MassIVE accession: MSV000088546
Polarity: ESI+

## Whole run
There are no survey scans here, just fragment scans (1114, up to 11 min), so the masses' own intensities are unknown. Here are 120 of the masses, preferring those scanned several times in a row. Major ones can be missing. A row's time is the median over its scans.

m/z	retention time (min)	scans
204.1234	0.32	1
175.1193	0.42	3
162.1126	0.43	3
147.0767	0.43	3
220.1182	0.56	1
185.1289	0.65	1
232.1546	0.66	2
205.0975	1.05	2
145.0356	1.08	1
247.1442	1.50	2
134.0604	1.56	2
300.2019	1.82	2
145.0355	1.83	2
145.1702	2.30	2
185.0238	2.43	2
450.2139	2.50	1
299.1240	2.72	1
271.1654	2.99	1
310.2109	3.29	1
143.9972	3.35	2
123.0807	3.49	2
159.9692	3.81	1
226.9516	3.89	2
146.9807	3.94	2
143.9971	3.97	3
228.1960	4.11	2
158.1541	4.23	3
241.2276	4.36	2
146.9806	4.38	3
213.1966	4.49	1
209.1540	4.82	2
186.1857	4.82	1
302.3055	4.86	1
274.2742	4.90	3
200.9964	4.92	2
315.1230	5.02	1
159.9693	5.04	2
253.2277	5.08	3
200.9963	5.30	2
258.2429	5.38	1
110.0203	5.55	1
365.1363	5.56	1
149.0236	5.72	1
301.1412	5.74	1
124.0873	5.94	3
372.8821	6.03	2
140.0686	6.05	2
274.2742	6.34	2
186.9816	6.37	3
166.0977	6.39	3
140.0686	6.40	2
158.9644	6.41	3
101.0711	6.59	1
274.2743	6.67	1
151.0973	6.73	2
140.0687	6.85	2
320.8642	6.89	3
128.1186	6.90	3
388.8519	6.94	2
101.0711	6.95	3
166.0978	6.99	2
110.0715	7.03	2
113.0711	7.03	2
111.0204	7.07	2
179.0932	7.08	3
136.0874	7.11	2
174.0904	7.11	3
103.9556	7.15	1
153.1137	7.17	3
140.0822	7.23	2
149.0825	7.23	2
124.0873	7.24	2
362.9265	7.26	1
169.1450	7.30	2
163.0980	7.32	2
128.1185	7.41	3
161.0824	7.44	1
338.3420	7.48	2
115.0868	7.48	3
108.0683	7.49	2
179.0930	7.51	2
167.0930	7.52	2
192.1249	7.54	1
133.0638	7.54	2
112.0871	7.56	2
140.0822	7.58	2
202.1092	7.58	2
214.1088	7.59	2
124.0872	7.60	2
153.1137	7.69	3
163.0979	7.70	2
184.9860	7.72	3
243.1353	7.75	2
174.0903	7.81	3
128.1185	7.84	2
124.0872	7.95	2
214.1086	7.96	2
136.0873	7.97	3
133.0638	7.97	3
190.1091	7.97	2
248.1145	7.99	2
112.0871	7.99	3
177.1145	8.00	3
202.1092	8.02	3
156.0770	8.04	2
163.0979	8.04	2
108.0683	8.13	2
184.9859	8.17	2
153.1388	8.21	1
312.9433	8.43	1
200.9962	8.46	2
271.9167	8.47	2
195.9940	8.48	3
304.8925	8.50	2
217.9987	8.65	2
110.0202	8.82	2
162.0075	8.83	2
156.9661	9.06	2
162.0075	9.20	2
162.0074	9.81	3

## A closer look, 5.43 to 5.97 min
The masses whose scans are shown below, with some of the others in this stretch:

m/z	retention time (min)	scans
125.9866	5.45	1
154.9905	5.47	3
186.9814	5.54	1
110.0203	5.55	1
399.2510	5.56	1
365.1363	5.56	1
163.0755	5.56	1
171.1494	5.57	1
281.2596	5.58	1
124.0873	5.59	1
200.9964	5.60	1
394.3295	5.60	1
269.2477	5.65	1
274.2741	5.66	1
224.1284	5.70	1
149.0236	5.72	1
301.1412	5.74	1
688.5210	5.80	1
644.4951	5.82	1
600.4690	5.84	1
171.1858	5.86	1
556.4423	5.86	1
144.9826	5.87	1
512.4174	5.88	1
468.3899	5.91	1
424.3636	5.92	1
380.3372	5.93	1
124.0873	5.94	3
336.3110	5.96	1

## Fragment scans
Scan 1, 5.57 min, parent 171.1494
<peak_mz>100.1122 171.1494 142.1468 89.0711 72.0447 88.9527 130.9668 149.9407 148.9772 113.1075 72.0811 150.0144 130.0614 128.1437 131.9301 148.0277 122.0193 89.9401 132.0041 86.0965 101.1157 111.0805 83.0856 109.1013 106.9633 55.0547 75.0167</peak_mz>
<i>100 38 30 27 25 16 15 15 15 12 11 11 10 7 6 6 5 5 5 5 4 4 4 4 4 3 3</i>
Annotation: Ion C9H19N2O+, likely [M+H]+ of C9H18N2O; structure open.
Peak formulas, by exact mass: m/z 72.0447 C3H6NO+ | m/z 72.0811 C4H10N+ | m/z 86.0965 C5H12N+ | m/z 89.0711 C3H9N2O+ | m/z 100.1122 C6H14N+ | m/z 113.1075 C6H13N2+ | m/z 128.1437 C8H18N+ | m/z 171.1494 precursor

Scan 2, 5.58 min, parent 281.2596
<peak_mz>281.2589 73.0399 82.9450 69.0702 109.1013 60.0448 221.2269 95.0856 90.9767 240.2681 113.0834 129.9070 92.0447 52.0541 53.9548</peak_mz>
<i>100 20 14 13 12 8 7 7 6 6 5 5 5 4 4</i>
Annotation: Tentative composition C17H33N2O+. A better scan would help confirm this.
Peak formulas, by exact mass: m/z 60.0448 C2H6NO+ | m/z 69.0702 C5H9+ | m/z 73.0399 C2H5N2O+ | m/z 95.0856 C7H11+ | m/z 109.1013 C8H13+ | m/z 221.2269 C16H29+ | m/z 281.2589 precursor

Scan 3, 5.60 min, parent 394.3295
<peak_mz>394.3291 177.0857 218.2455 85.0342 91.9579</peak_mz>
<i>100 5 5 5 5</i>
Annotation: Ion formula C22H45NNaO3+; adduct and structure open. This ion alone may not settle the call.

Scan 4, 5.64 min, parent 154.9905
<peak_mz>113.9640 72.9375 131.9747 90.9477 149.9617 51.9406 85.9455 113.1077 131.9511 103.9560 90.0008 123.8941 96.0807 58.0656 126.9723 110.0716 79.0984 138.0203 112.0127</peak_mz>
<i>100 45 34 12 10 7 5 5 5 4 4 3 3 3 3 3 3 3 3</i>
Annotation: Likely inorganic or metal-containing ion.

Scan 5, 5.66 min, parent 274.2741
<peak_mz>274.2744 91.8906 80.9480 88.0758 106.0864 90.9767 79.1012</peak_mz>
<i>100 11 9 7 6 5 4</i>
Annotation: Ion formula C16H36NO2+; adduct and structure open.

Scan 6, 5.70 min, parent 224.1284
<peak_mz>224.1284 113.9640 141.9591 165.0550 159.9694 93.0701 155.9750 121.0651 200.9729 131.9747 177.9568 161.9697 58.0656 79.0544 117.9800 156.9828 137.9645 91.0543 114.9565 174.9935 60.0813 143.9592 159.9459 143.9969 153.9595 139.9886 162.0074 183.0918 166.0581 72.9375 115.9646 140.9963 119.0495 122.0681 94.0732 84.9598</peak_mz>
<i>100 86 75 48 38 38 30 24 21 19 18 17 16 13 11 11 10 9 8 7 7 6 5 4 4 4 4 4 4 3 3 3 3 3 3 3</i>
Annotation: Ion formula C12H18NO3+; adduct and structure open. A better scan would help confirm this. Some main peaks are unassigned, so the spectrum may be mixed.

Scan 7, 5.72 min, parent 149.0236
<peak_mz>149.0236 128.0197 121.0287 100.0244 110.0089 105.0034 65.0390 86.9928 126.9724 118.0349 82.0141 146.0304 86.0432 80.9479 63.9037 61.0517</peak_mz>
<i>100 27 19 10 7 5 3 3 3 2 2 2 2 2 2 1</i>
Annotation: Ion formula C8H5O3+; adduct and structure open. A better scan would help confirm this.

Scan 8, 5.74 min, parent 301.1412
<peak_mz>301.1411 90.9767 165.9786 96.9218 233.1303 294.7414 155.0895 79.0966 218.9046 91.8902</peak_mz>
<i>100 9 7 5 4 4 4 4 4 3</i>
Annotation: Tentative composition C16H22NaO4+. A better scan would help confirm this.

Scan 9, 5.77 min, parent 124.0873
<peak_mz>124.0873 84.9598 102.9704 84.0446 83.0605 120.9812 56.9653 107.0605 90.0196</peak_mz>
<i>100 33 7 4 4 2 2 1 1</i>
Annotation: Tentative composition C6H10N3+. This spectrum alone may not be enough to confirm it.

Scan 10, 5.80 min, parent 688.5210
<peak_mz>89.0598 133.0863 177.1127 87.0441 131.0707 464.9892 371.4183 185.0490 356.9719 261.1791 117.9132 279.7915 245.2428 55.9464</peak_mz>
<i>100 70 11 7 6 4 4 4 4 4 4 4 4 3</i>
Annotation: Ion C34H74NO12+, likely [M+NH4]+ of C34H70O12; structure open.
Peak formulas, by exact mass: m/z 87.0441 C4H7O2+ | m/z 89.0598 C4H9O2+ | m/z 131.0707 C6H11O3+ | m/z 133.0863 C6H13O3+ | m/z 177.1127 C8H17O4+
Possible structures for C34H70O12 [M+NH4]+ (probability): 0.36 CCCCCCCCCCCCOCCOCCOCCOCCOCCOCCOCCOCCOCCOCCOCCO | 0.04 CCCCCCCCCCC(C)OCCOCCOCCOCCOCCOCCOCCOCCOCCOCCOCCO (in silico) | 0.60 not listed

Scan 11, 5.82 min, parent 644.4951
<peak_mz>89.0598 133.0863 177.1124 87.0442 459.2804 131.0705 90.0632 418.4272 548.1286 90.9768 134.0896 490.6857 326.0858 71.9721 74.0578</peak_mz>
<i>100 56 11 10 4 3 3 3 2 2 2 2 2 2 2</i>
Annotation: Ion C32H70NO11+, likely [M+NH4]+ of C32H66O11; structure open.
Peak formulas, by exact mass: m/z 87.0442 C4H7O2+ | m/z 89.0598 C4H9O2+ | m/z 133.0863 C6H13O3+ | m/z 177.1124 C8H17O4+ | m/z 459.2804 C20H43O11+
Possible structures for C32H66O11 [M+NH4]+ (probability): 0.37 CCCCCCCCCCCCOCCOCCOCCOCCOCCOCCOCCOCCOCCOCCO | 0.06 CC(C)CC(C)CC(CC(C)C)OCCOCCOCCOCCOCCOCCOCCOCCOCCOCCO | 0.04 CCCCCCCCCCC(C)OCCOCCOCCOCCOCCOCCOCCOCCOCCOCCO (in silico) | 0.53 not listed

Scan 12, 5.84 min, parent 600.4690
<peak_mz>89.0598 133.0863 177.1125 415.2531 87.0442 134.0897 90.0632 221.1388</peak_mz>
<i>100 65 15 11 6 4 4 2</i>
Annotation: Likely Polidocanol, CCCCCCCCCCCCOCCOCCOCCOCCOCCOCCOCCOCCOCCO or a close isomer (C30H62O10, [M+NH4]+). Class: Organooxygen compounds.
Peak formulas, by exact mass: m/z 87.0442 C4H7O2+ | m/z 89.0598 C4H9O2+ | m/z 133.0863 C6H13O3+ | m/z 177.1125 C8H17O4+

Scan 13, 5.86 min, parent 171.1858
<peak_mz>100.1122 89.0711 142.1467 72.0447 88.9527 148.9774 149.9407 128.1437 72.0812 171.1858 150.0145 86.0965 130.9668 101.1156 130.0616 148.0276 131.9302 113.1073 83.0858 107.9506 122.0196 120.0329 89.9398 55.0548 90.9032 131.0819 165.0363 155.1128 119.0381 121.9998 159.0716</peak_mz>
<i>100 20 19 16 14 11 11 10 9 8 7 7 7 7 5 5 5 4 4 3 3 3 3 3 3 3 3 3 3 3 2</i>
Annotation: Ion C10H23N2+, likely [M+H]+ of C10H22N2; structure open.
Peak formulas, by exact mass: m/z 72.0812 C4H10N+ | m/z 83.0858 C6H11+ | m/z 86.0965 C5H12N+ | m/z 100.1122 C6H14N+ | m/z 113.1073 C6H13N2+ | m/z 128.1437 C8H18N+ | m/z 171.1858 precursor

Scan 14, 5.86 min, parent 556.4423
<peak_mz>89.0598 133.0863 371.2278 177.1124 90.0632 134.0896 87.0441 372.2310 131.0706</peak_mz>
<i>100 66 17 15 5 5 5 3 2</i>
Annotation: Likely Octaethylene glycol monododecyl ether, CCCCCCCCCCCCOCCOCCOCCOCCOCCOCCOCCOCCO or a close isomer (C28H58O9, [M+NH4]+). Class: Organooxygen compounds.
Peak formulas, by exact mass: m/z 87.0441 C4H7O2+ | m/z 89.0598 C4H9O2+ | m/z 133.0863 C6H13O3+ | m/z 177.1124 C8H17O4+ | m/z 371.2278 C16H35O9+

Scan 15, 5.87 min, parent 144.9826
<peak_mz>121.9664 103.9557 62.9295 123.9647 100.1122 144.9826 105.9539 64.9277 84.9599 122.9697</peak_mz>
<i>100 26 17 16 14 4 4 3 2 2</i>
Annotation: Likely inorganic or metal-containing ion.

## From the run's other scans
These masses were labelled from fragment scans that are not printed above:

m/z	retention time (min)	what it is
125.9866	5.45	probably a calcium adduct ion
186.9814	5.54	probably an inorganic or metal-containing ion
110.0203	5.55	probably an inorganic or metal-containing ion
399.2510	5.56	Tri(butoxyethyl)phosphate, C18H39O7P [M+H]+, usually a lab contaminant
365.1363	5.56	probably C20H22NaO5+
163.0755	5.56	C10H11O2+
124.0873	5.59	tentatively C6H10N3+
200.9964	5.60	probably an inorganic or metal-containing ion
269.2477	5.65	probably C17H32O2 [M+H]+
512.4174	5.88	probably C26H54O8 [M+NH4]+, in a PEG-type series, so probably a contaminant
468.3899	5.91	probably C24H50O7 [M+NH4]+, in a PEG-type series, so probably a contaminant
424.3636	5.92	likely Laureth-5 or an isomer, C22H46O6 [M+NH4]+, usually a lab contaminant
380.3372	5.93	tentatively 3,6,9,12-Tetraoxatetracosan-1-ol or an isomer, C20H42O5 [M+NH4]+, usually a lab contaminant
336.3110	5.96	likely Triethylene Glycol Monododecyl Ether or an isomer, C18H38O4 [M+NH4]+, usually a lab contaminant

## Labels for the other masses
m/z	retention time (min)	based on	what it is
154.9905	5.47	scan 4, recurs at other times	probably an inorganic or metal-containing ion (perhaps background, or a peak's tail)
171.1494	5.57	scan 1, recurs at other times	probably C9H18N2O [M+H]+ (perhaps background, or a peak's tail)
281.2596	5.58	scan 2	tentatively C17H33N2O+
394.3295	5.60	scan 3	probably C22H45NNaO3+
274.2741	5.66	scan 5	probably C16H36NO2+
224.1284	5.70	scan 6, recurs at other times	probably C12H18NO3+ (the spectrum may be mixed) (perhaps background, or a peak's tail)
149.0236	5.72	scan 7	probably C8H5O3+
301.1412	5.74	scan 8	tentatively C16H22NaO4+
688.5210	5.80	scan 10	probably C34H70O12 [M+NH4]+, in a PEG-type series, so probably a contaminant
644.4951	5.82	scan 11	probably C32H66O11 [M+NH4]+, in a PEG-type series, so probably a contaminant
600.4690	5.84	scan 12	likely Polidocanol or an isomer, C30H62O10 [M+NH4]+, usually a lab contaminant
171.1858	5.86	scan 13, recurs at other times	probably C10H22N2 [M+H]+ (perhaps background, or a peak's tail)
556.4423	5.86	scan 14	likely Octaethylene glycol monododecyl ether or an isomer, C28H58O9 [M+NH4]+, usually a lab contaminant
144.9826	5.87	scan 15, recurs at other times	probably an inorganic or metal-containing ion (perhaps background, or a peak's tail)
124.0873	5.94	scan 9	tentatively C6H10N3+